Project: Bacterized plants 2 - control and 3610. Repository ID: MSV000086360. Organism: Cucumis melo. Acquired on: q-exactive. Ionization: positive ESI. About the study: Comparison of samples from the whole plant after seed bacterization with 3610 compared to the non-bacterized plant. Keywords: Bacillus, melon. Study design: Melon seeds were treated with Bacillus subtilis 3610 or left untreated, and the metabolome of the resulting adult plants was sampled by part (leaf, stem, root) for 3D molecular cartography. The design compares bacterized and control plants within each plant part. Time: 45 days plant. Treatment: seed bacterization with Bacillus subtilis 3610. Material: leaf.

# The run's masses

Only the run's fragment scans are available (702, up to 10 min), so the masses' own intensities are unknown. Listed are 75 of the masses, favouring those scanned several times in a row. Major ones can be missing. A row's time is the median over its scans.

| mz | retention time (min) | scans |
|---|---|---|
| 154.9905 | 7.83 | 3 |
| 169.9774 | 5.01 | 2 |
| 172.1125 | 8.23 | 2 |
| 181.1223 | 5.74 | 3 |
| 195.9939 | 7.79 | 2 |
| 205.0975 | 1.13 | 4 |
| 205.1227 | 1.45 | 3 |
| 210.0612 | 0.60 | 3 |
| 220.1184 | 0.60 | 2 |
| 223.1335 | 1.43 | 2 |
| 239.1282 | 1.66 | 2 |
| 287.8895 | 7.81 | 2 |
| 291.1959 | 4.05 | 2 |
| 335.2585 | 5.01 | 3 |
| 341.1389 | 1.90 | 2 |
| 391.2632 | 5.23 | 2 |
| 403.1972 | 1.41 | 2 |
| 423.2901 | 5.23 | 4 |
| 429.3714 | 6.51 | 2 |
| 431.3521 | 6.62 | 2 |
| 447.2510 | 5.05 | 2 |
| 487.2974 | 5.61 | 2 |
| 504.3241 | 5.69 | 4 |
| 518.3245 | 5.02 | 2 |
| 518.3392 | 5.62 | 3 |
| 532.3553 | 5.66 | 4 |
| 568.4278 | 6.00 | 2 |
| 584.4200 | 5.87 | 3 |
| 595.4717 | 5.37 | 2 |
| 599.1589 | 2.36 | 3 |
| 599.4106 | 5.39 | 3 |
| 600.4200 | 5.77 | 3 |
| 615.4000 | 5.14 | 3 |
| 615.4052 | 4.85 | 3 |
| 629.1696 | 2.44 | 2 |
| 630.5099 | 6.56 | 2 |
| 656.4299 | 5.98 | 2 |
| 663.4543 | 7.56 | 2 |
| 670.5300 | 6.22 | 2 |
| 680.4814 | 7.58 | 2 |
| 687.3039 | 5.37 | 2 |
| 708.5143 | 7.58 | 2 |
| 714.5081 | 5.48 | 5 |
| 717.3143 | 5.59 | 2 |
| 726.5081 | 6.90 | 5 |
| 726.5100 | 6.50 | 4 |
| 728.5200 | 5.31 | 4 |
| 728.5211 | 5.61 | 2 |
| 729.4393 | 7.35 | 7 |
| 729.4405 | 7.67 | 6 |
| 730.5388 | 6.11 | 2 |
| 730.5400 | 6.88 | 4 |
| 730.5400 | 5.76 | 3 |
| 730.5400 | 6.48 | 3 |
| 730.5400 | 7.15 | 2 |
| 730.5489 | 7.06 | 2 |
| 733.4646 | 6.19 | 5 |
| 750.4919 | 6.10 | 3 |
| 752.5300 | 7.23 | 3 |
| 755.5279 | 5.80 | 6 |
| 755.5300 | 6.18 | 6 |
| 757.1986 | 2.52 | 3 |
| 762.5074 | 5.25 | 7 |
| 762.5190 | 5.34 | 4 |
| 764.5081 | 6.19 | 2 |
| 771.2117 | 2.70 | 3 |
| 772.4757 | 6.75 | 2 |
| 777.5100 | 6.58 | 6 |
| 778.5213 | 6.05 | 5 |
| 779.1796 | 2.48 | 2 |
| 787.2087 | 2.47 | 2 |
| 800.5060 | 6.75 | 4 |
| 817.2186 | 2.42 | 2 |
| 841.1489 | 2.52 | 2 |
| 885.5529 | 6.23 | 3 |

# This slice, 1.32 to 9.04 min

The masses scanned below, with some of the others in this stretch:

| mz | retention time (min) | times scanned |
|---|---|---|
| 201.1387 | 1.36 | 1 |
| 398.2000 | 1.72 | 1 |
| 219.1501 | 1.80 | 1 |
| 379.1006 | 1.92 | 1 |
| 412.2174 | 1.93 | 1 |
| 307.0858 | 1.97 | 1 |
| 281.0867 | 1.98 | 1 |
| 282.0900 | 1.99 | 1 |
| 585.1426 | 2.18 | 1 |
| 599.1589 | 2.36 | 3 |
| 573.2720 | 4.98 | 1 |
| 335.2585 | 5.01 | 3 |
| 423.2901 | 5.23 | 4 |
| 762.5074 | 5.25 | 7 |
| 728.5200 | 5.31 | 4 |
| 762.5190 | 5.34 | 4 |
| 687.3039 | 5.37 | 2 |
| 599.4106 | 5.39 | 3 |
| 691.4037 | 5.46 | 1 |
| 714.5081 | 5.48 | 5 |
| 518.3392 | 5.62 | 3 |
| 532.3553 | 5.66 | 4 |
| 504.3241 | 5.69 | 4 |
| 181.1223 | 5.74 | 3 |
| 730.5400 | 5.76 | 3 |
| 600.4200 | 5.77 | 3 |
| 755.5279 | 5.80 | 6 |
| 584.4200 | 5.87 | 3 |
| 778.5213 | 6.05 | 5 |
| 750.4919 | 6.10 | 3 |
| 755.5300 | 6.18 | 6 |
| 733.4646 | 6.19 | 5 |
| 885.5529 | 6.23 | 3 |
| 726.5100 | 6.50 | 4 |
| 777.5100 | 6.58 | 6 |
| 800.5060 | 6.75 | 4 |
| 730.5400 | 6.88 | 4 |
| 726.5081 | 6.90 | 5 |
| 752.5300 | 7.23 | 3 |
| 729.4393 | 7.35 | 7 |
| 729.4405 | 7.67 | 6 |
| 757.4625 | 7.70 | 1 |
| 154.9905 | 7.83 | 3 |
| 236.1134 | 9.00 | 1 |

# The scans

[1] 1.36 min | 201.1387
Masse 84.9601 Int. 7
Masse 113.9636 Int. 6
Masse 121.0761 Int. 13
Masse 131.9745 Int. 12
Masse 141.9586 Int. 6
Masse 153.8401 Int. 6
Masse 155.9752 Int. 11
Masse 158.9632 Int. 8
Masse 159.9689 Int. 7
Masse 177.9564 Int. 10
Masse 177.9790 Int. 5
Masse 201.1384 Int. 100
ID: C13H17N2+; most likely C13H16N2 as [M+H]+. No structure assigned.

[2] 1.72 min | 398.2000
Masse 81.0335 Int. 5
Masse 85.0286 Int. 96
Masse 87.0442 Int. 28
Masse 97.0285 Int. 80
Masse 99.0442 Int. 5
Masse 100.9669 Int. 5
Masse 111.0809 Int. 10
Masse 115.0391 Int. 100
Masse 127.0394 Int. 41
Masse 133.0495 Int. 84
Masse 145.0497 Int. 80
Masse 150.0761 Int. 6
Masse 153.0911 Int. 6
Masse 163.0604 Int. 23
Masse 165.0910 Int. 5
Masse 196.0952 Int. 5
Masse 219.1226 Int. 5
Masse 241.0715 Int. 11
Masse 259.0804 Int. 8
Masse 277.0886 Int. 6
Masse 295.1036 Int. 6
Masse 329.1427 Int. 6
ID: Tentative formulas, best first: C20H32NO5S+ 0.75. Assuming C20H32NO5S+: fragments: 329.1427 C16H25O5S+, 219.1226 C10H19O5+, 165.0910 C10H13O2+, 163.0604 C6H11O5+, 153.0911 C9H13O2+, 150.0761 C5H12NO4+, 145.0497 C6H9O4+, 133.0495 C5H9O4+, 127.0394 C6H7O3+, 115.0391 C5H7O3+, 111.0809 C7H11O+, 99.0442 C5H7O2+, 97.0285 C5H5O2+, 87.0442 C4H7O2+, 85.0286 C4H5O2+, 81.0335 C5H5O+.

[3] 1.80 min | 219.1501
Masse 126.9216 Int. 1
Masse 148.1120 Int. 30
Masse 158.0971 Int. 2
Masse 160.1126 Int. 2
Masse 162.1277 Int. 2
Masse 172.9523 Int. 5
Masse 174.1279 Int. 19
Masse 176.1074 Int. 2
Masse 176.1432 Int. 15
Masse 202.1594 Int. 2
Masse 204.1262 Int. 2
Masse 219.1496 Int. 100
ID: Ion formula probably C13H19N2O+. A better scan would help confirm this. Estimated probability 0.69.
Annotated peaks:
219.1496 C13H19N2O+ precursor
176.1432 C12H18N+ (HNCO lost)
176.1074 C11H14NO+ (C2H5N lost)
174.1279 C12H16N+ (CH3NO lost)
162.1277 C11H16N+ (C2H3NO lost)
160.1126 C11H14N+ (C2H5NO lost)
158.0971 C11H12N+ (C2H7NO lost)
148.1120 C10H14N+ (C3H5NO lost)

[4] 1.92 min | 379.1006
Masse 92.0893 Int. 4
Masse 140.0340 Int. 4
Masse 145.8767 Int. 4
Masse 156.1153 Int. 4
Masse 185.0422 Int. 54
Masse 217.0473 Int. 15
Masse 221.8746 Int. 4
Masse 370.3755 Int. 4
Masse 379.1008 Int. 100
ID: Ion formula probably C16H20NaO9+. Estimated probability 0.80.
Annotated peaks:
379.1008 C16H20NaO9+ precursor
217.0473 C10H10NaO4+ (C6H10O5 lost)
185.0422 C6H10NaO5+ (C10H10O4 lost)
Ranked candidates for C16H20O9 [M+Na]+:
COc1cc(C=CC(=O)O)ccc1OC1OC(CO)C(O)C(O)C1O (0.07)
Gentiopicroside, C=CC1C2=CCOC(=O)C2=COC1OC1OC(CO)C(O)C(O)C1O (0.06)
not listed (0.87)

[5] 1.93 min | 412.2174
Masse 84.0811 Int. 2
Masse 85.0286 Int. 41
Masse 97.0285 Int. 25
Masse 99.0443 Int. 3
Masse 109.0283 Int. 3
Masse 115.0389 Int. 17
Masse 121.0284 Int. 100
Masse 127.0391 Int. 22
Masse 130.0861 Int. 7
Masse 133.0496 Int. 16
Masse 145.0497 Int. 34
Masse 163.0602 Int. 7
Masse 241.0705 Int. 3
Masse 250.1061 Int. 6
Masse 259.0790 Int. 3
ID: Tentatively 3-Hexenylvicianoside, CCC=CCCOC1OC(COC2OCC(O)C(O)C2O)C(O)C(O)C1O or a related isomer (C17H30O10, [M+NH4]+). Estimated probability 0.61.
Annotated peaks:
163.0602 C6H11O5+
145.0497 C6H9O4+
133.0496 C5H9O4+
127.0391 C6H7O3+
121.0284 C7H5O2+
115.0389 C5H7O3+
97.0285 C5H5O2+
85.0286 C4H5O2+

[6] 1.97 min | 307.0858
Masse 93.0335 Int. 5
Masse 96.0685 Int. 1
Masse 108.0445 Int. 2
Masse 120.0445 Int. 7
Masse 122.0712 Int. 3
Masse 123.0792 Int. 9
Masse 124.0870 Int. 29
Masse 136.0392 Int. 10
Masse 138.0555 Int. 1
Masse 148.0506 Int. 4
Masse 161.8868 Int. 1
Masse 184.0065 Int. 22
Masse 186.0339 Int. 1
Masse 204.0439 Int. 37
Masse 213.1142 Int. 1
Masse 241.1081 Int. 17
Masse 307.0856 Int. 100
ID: Likely Cc1cc(C)nc(NS(=O)(=O)c2ccc(NC=O)cc2)n1 (C13H14N4O3S, [M+H]+). Estimated probability 0.73. Likely class: Benzene and substituted derivatives.
Annotated peaks:
307.0856 C13H15N4O3S+ precursor
241.1081 C13H13N4O+ (H2O2S lost)
204.0439 C6H10N3O3S+ (C7H5N lost)
184.0065 C7H6NO3S+ from *S(=O)(=O)c1ccc(NC=O)cc1
148.0506 C7H6N3O+ (C6H9NO2S lost)
136.0392 C7H6NO2+ (C6H9N3OS lost)
124.0870 C6H10N3+ from *Nc1nc(C)cc(C)n1
123.0792 C6H9N3+•
122.0712 C6H8N3+ from *Nc1nc(C)cc(C)n1
120.0445 C7H6NO+ from *c1ccc(NC=O)cc1
108.0445 C6H6NO+ (C7H9N3O2S lost)
93.0335 C6H5O+
Ranked candidates for C13H14N4O3S [M+H]+:
Cc1cc(C)nc(NS(=O)(=O)c2ccc(NC=O)cc2)n1 (0.73)
not listed (0.27)

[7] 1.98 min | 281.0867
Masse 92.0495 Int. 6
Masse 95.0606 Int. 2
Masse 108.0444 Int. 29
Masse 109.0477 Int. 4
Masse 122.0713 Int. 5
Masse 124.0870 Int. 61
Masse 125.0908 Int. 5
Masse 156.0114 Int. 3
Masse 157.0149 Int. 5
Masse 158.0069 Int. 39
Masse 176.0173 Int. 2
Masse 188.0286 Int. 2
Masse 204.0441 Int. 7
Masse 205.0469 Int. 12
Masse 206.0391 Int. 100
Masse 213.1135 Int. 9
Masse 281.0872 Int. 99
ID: By mass alone: 124.0870 C6H10N3+, 108.0444 C6H6NO+, 92.0495 C6H6N+.

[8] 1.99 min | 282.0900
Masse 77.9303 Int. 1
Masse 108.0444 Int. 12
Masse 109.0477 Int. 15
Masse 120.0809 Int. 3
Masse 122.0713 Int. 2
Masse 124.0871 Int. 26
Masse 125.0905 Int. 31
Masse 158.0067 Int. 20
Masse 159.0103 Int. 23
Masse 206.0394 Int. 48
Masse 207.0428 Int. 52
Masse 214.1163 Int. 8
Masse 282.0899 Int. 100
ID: By mass alone: 124.0871 C6H10N3+, 120.0809 C8H10N+, 108.0444 C6H6NO+.

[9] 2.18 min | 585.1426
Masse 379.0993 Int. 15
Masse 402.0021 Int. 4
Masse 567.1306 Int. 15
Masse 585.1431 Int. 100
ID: C23H30NaO16+; most likely C23H30O16 as [M+Na]+. No structure assigned. A better scan would help confirm this. Estimated probability 0.79.
Annotated peaks:
585.1431 C23H30NaO16+ precursor
567.1306 C23H28NaO15+ (H2O lost)
379.0993 C16H20NaO9+

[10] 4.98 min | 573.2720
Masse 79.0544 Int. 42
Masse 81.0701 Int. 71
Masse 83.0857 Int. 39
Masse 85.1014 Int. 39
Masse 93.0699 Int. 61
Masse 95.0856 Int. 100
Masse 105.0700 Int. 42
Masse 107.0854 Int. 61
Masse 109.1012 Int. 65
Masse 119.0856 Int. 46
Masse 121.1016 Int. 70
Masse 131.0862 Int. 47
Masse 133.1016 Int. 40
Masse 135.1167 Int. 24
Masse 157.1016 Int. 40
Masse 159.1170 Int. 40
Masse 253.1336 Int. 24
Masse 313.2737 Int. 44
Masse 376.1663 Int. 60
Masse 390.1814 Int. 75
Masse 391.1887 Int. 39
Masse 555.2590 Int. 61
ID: Tentative formulas, best first: C31H41O10+ 0.73. Assuming C31H41O10+: fragments: 555.2590 C31H39O9+, 159.1170 C12H15+, 157.1016 C12H13+, 135.1167 C10H15+, 133.1016 C10H13+, 131.0862 C10H11+, 121.1016 C9H13+, 119.0856 C9H11+, 109.1012 C8H13+, 107.0854 C8H11+, 105.0700 C8H9+, 95.0856 C7H11+, 93.0699 C7H9+, 85.1014 C6H13+, 83.0857 C6H11+, 81.0701 C6H9+, 79.0544 C6H7+.

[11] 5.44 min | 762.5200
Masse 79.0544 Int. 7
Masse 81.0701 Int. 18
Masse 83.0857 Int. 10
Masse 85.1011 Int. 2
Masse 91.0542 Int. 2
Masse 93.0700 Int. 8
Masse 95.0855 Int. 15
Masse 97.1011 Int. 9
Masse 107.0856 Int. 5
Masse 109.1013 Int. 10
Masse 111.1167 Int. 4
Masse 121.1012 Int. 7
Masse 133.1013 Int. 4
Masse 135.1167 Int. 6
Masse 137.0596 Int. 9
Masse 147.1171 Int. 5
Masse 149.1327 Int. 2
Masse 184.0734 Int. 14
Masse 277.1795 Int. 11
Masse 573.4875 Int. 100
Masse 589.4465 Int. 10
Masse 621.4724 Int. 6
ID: By mass alone: 135.1167 C10H15+, 121.1012 C9H13+, 109.1013 C8H13+, 97.1011 C7H13+, 95.0855 C7H11+, 93.0700 C7H9+, 83.0857 C6H11+, 81.0701 C6H9+, 79.0544 C6H7+.

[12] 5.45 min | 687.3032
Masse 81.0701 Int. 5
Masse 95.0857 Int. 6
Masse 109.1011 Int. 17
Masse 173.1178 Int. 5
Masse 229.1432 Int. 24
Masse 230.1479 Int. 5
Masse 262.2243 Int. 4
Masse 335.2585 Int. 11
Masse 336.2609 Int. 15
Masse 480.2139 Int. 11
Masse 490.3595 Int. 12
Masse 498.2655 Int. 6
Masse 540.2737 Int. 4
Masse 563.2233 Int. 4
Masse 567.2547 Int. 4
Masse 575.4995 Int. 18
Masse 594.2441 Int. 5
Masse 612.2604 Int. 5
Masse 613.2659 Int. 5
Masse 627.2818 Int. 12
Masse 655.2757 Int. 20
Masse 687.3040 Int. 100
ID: Ion formula probably C37H43N4O9+. A better scan would help confirm this. Estimated probability 0.75.
Annotated peaks:
687.3040 C37H43N4O9+ precursor
655.2757 C36H39N4O8+ (CH4O lost)
627.2818 C35H39N4O7+ (C2H4O2 lost)
613.2659 C34H37N4O7+ (C3H6O2 lost)
612.2604 C36H38NO8+ (CH5N3O lost)
594.2441 C31H36N3O9+ (C6H7N lost)
540.2737 C34H38NO5+ (C3H5N3O4 lost)
498.2655 C32H36NO4+ (C5H7N3O5 lost)
480.2139 C26H30N3O6+
335.2585 C21H35O3+
229.1432 C12H21O4+
173.1178 C9H17O3+
109.1011 C8H13+
95.0857 C7H11+
81.0701 C6H9+

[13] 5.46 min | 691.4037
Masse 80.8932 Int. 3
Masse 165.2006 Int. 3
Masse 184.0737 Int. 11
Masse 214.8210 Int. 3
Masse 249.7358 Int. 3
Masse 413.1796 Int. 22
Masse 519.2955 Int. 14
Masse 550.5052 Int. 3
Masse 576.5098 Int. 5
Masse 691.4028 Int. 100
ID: Tentative formulas, best first: C36H60NaO11+ 0.12.

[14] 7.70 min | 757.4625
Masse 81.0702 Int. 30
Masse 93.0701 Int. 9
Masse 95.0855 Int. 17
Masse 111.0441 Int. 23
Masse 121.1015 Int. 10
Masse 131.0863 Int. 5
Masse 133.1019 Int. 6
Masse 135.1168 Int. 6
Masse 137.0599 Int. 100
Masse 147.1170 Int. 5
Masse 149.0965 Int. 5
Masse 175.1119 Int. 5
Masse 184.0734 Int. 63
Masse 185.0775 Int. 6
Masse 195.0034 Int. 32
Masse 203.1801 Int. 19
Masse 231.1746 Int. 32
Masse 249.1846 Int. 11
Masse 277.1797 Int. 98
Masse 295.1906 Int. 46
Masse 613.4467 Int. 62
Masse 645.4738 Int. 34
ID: By mass alone: 149.0965 C10H13O+, 147.1170 C11H15+, 135.1168 C10H15+, 133.1019 C10H13+, 121.1015 C9H13+, 111.0441 C6H7O2+, 95.0855 C7H11+, 93.0701 C7H9+, 81.0702 C6H9+.

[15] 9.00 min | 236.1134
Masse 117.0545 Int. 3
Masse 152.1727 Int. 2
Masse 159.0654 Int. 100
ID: Tentatively triacetin, CC(=O)OCC(COC(C)=O)OC(C)=O or a related isomer (C9H14O6, [M+NH4]+). Estimated probability 0.61.
Annotated peaks:
159.0654 C7H11O4+ (C2H7NO2 lost)
Ranked candidates for C9H14O6 [M+NH4]+:
triacetin, CC(=O)OCC(COC(C)=O)OC(C)=O (0.48)
not listed (0.52)

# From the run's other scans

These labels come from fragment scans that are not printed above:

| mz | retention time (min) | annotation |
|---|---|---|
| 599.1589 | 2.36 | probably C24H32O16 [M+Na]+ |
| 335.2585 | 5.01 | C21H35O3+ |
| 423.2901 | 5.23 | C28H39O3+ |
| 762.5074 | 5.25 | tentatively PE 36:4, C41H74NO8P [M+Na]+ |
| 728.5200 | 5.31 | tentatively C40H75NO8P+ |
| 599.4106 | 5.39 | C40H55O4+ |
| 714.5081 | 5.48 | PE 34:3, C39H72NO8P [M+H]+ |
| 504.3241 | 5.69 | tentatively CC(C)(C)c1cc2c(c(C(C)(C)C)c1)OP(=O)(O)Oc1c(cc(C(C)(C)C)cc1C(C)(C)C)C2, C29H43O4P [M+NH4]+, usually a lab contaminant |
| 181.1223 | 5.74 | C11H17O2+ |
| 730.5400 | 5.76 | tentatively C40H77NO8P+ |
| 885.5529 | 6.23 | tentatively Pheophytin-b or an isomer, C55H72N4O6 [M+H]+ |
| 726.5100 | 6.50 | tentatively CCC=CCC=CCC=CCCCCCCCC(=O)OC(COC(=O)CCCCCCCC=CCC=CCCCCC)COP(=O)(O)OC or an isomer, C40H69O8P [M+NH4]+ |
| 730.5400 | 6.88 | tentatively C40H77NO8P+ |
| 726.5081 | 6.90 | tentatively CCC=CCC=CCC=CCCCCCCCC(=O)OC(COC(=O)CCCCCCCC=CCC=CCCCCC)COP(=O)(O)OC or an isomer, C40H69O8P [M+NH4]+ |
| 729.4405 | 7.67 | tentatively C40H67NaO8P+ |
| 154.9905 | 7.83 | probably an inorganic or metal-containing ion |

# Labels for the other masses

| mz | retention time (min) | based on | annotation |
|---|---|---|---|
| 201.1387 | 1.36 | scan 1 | probably C13H16N2 [M+H]+ |
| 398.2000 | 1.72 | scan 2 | unknown |
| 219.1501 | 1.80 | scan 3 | tentatively C13H19N2O+ |
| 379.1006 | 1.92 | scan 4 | tentatively C16H20NaO9+ |
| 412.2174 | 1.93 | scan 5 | tentatively 3-Hexenylvicianoside or an isomer, C17H30O10 [M+NH4]+ |
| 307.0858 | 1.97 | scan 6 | likely Cc1cc(C)nc(NS(=O)(=O)c2ccc(NC=O)cc2)n1, C13H14N4O3S [M+H]+ |
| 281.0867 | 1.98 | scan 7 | unknown |
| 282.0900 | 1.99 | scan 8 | unknown |
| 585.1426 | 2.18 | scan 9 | probably C23H30O16 [M+Na]+ |
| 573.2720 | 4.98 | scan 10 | unknown |
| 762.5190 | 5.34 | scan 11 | unknown |
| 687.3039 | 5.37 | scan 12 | tentatively C37H43N4O9+ |
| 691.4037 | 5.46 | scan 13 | unknown |
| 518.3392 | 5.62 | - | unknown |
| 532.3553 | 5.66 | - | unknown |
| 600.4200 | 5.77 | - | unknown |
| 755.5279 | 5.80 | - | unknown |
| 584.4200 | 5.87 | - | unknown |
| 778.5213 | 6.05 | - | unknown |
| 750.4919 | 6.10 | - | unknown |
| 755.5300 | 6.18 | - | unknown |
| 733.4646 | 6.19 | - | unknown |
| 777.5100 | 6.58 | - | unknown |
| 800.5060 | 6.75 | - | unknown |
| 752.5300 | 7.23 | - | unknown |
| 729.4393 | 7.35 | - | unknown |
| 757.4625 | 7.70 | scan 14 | unknown |
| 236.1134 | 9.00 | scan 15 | tentatively triacetin or an isomer, C9H14O6 [M+NH4]+ |